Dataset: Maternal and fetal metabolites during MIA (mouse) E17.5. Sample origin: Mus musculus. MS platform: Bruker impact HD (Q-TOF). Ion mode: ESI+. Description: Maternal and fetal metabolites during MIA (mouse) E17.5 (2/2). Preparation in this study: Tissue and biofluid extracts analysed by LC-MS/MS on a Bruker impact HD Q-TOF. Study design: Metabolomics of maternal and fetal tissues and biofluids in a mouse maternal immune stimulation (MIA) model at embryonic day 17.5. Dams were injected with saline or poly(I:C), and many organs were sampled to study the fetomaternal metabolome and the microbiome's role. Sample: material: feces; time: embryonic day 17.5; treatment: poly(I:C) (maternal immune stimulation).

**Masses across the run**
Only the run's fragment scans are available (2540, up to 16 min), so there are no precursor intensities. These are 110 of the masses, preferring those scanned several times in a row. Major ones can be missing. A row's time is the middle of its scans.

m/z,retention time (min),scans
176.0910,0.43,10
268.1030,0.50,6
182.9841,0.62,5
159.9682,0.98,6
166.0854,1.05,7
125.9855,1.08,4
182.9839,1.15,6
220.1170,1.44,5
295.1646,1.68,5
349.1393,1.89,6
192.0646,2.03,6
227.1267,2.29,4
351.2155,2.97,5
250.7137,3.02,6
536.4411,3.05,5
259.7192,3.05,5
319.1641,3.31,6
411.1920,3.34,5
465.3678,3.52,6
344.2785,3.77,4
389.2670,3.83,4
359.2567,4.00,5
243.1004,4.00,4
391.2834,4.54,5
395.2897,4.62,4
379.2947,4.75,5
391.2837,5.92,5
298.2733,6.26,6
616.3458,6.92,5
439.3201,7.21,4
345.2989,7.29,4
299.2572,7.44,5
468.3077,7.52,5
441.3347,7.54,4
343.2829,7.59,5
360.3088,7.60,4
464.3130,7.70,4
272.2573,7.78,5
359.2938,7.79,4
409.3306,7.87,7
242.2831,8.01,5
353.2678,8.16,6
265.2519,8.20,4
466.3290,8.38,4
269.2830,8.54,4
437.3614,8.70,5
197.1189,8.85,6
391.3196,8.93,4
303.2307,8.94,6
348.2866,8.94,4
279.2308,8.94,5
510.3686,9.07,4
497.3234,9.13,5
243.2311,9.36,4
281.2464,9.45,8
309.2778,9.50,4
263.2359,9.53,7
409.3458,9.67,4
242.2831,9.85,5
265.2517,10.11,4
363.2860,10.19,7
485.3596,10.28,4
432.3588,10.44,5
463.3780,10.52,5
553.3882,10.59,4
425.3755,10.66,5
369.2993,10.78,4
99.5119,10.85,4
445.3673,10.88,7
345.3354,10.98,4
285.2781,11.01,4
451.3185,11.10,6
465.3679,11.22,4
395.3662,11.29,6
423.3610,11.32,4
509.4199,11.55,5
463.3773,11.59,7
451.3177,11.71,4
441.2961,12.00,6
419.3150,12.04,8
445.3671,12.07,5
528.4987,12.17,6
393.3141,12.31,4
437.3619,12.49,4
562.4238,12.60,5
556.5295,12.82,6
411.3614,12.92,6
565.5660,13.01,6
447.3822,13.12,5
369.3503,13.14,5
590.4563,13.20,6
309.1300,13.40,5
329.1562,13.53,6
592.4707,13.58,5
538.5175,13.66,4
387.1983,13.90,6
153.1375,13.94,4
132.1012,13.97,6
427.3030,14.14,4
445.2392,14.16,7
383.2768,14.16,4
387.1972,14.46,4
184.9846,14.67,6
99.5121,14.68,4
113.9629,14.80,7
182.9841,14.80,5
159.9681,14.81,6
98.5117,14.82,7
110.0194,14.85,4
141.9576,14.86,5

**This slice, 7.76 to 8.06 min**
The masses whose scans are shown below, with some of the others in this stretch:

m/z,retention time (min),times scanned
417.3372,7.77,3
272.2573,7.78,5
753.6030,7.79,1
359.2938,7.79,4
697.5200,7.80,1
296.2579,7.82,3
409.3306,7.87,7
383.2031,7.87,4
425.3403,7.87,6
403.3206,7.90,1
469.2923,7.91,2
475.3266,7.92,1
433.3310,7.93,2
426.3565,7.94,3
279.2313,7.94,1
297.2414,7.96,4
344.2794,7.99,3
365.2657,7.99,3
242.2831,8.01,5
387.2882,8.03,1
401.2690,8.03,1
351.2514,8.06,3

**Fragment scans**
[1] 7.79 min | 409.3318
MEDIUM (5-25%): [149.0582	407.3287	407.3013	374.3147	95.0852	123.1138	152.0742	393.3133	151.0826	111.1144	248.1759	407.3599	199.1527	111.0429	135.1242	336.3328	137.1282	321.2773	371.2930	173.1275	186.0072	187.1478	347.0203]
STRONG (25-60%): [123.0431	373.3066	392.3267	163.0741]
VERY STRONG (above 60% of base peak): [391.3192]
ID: Tentative composition C25H45O4+.
Peaks: 392.3267 C25H44O3+•; 391.3192 C25H43O3+; 374.3147 C25H42O2+•; 373.3066 C25H41O2+; 321.2773 C21H37O2+; 187.1478 C14H19+; 163.0741 C10H11O2+; 149.0582 C9H9O2+; 123.0431 C7H7O2+; 111.0429 C6H7O2+; 95.0852 C7H11+

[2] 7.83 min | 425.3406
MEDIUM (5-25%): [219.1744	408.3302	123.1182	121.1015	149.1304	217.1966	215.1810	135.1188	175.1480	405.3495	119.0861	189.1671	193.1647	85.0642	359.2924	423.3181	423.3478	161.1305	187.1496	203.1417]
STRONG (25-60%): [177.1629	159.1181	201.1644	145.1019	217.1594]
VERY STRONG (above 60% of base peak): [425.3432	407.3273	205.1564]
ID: Mass differences fit H2O to 407.3273. Fragments with one fitting formula: 121.1015 C9H13+.

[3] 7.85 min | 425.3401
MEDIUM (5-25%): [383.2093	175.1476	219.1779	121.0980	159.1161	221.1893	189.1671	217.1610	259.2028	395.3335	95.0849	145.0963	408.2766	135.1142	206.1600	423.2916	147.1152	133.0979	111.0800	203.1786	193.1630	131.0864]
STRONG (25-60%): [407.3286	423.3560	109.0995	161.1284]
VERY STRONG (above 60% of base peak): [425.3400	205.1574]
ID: Tentative composition C29H45O2+. This scan alone may not settle the call.

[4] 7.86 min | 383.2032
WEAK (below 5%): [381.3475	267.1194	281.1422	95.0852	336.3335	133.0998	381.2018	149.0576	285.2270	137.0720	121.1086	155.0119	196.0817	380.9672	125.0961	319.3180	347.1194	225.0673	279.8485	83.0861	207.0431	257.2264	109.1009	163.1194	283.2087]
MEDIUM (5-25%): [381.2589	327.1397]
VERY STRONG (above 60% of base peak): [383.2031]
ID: Tentative composition C18H32NaO7+.

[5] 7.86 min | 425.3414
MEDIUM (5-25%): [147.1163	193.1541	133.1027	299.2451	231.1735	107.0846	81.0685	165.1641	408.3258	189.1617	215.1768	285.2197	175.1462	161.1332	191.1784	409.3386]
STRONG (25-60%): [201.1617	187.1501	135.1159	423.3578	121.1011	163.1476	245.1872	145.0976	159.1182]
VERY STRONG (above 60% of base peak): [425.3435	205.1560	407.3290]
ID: Mass differences fit H2O to 407.3290. Fragments with one fitting formula: 163.1476 C12H19+, 147.1163 C11H15+, 135.1159 C10H15+, 121.1011 C9H13+, 107.0846 C8H11+.

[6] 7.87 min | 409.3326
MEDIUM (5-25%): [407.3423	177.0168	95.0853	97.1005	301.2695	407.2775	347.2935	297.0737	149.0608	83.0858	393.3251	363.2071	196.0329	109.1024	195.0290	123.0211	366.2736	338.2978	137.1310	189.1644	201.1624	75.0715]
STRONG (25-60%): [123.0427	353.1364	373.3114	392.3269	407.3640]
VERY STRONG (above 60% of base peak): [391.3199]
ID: Tentative composition C25H45O4+. This scan alone may not settle the call.
Peaks: 392.3269 C25H44O3+•; 391.3199 C25H43O3+; 347.2935 C23H39O2+; 201.1624 C15H21+; 137.1310 C10H17+; 123.0427 C7H7O2+; 97.1005 C7H13+; 95.0853 C7H11+; 83.0858 C6H11+

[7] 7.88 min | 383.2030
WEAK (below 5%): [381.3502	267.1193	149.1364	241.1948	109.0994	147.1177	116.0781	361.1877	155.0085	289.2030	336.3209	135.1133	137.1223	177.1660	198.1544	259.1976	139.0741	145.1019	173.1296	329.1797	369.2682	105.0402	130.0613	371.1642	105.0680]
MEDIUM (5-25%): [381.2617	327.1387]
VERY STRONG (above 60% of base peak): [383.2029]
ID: Tentative composition C18H32NaO7+.

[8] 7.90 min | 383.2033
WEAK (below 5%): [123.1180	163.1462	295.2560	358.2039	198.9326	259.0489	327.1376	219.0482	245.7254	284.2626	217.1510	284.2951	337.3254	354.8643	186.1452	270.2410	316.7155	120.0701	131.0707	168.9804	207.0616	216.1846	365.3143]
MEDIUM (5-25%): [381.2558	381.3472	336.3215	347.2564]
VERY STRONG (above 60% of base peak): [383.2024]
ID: Tentative composition C18H32NaO7+. This scan alone may not settle the call.

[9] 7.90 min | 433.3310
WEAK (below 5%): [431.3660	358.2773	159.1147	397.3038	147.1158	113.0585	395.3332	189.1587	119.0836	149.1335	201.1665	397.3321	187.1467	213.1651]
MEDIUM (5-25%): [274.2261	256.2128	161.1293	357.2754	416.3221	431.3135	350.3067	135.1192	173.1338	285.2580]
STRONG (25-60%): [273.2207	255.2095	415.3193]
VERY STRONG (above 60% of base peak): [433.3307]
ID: Ion C27H45O4+, likely [M+H]+ of C27H44O4; structure open.
Peaks: 433.3307 precursor; 415.3193 C27H43O3+; 357.2754 C24H37O2+; 285.2580 C21H33+; 273.2207 C19H29O+; 255.2095 C19H27+; 187.1467 C14H19+; 147.1158 C11H15+; 113.0585 C6H9O2+

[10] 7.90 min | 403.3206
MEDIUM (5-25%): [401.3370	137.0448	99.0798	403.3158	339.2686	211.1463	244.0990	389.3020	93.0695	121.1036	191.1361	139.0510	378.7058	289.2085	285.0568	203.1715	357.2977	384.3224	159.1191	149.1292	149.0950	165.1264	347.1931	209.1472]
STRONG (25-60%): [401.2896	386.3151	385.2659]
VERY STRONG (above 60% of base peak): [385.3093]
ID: Tentative composition C26H43O3+.
Peaks: 403.3158 precursor; 389.3020 C25H41O3+; 385.3093 C26H41O2+; 339.2686 C24H35O+; 211.1463 C16H19+; 165.1264 C11H17O+; 149.0950 C10H13O+; 99.0798 C6H11O+; 93.0695 C7H9+

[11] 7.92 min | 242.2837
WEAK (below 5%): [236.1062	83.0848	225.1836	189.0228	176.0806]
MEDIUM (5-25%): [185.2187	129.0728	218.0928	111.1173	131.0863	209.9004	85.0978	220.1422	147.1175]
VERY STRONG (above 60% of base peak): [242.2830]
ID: Tentative composition C16H36N+.

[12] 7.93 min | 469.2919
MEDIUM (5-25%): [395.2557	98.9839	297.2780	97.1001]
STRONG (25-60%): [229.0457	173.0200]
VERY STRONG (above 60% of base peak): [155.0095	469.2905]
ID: [M+H]+ of LPG O-16:1, C22H45O8P.
Peaks: 469.2905 precursor; 395.2557 C19H40O6P+; 297.2780 C19H37O2+; 229.0457 C6H14O7P+; 173.0200 C3H10O6P+; 155.0095 C3H8O5P+; 98.9839 H4O4P+; 97.1001 C7H13+

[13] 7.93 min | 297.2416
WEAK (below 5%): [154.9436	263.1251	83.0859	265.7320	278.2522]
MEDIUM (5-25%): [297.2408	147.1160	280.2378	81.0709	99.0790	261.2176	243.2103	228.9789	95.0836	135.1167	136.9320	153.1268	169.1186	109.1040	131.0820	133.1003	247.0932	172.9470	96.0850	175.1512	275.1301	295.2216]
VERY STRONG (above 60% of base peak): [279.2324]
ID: The ion is C18H33O3+. This scan alone may not settle the call.

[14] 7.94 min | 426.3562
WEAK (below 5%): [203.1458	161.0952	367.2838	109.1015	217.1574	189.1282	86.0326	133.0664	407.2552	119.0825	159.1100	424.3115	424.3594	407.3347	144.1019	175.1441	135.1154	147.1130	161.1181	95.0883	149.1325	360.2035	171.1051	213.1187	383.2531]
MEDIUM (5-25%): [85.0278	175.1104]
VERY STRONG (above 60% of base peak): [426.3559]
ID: Fragments are those of a acylcarnitine. Mass fits CAR 18:1, C25H47NO4, as [M+H]+.
Peaks: 426.3559 precursor; 407.3347 C25H45NO3+•; 367.2838 C22H39O4+; 217.1574 C15H21O+; 175.1104 C12H15O+; 161.0952 C11H13O+; 149.1325 C11H17+; 144.1019 C7H14NO2+; 135.1154 C10H15+; 109.1015 C8H13+; 85.0278 C4H5O2+

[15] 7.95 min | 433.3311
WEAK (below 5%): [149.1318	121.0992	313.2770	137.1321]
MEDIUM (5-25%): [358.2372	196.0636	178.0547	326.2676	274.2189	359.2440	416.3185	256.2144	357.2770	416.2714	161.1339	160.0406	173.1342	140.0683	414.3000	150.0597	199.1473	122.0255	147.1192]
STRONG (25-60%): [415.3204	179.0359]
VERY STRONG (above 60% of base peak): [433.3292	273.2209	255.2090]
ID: Tentative composition C27H45O4+. This scan alone may not settle the call.
Peaks: 433.3292 precursor; 415.3204 C27H43O3+; 357.2770 C24H37O2+; 273.2209 C19H29O+; 255.2090 C19H27+; 199.1473 C15H19+; 149.1318 C11H17+; 137.1321 C10H17+
Possible structures for C27H44O4 [M+H]+ (probability): Calcitetrol, C=C1C(=CC=C2CCCC3(C)C2CCC3C(C)CCC(O)C(C)(C)O)CC(O)CC1O 0.18; CC1COC(C2(O)OC3CC4C5CCC6CC(O)CCC6(C)C5CCC4(C)C3C2C)C1 0.07; CC1COC2(OC3CC4C5CCC6CC(O)CCC6(C)C5CCC4(C)C3C2C)C1CO 0.03; none of these 0.72

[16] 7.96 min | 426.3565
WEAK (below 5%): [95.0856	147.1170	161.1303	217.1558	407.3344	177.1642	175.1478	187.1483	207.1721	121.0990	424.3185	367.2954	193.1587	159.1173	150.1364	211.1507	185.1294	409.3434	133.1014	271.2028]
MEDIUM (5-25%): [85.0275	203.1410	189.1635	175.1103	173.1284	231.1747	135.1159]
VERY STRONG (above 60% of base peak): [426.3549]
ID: Tentative composition C25H48NO4+.
Peaks: 426.3549 precursor; 407.3344 C25H45NO3+•; 207.1721 C14H23O+; 203.1410 C14H19O+; 193.1587 C13H21O+; 189.1635 C14H21+; 187.1483 C14H19+; 175.1478 C13H19+; 175.1103 C12H15O+; 147.1170 C11H15+; 135.1159 C10H15+; 133.1014 C10H13+; 95.0856 C7H11+; 85.0275 C4H5O2+

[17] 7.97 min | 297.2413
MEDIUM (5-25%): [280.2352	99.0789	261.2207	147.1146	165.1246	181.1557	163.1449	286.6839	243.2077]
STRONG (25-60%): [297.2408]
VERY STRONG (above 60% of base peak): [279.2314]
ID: Ion C18H33O3+, likely [M+H]+ of C18H32O3; structure open. Class: Fatty Acyls.
Peaks: 297.2408 precursor; 279.2314 C18H31O2+; 261.2207 C18H29O+; 243.2077 C18H27+; 99.0789 C6H11O+

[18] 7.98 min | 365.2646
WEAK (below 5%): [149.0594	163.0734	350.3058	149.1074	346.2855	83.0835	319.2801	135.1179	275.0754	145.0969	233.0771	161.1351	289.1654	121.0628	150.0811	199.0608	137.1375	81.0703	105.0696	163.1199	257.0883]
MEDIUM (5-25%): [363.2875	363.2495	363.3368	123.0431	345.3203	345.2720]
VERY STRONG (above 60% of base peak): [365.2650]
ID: Fragments with one fitting formula: 105.0696 C8H9+, 81.0703 C6H9+.

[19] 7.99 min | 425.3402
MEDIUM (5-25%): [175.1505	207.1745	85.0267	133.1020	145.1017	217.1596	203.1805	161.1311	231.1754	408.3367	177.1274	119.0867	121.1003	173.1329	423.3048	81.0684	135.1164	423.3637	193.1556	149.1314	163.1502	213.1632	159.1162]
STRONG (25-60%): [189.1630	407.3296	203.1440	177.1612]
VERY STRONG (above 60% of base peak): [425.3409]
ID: Tentative composition C29H45O2+. This scan alone may not settle the call.

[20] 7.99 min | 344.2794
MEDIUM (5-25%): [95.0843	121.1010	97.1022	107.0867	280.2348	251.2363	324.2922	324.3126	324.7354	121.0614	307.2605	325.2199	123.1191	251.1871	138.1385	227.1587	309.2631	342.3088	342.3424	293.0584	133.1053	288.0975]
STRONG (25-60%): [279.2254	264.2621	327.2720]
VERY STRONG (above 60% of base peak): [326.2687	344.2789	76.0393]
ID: The ion is C19H38NO4+.

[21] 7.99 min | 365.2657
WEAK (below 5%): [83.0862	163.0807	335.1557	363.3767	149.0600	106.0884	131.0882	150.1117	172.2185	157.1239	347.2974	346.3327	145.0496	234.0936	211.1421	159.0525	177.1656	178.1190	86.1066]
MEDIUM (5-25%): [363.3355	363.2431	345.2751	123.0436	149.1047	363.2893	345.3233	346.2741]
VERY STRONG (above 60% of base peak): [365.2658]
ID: Fragments with one fitting formula: 150.1117 C6H16NO3+.

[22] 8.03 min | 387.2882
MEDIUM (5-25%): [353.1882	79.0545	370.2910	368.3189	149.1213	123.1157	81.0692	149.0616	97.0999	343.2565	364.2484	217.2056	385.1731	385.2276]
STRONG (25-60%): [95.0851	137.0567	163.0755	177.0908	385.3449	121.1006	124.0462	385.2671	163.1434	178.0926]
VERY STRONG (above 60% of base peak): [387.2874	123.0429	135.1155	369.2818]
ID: The ion is C25H39O3+.

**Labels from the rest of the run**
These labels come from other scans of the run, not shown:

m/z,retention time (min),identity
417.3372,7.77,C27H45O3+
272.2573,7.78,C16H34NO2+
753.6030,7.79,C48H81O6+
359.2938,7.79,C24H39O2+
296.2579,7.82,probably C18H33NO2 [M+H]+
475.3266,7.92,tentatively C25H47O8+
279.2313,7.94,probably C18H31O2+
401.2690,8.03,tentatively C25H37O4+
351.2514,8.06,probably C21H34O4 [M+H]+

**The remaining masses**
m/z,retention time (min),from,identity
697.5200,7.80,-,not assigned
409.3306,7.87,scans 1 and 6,tentatively C25H45O4+
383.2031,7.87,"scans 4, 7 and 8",tentatively C18H32NaO7+
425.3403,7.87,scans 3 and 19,tentatively C29H45O2+
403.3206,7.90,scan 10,tentatively C26H43O3+
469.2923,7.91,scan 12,"LPG O-16:1, C22H45O8P [M+H]+"
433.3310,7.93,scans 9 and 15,probably C27H44O4 [M+H]+
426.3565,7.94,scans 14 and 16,"CAR 18:1, C25H47NO4 [M+H]+"
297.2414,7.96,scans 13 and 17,probably C18H32O3 [M+H]+
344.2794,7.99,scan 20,probably C19H38NO4+
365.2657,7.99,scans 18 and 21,not assigned
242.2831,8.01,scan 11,tentatively C16H36N+
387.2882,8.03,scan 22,probably C25H39O3+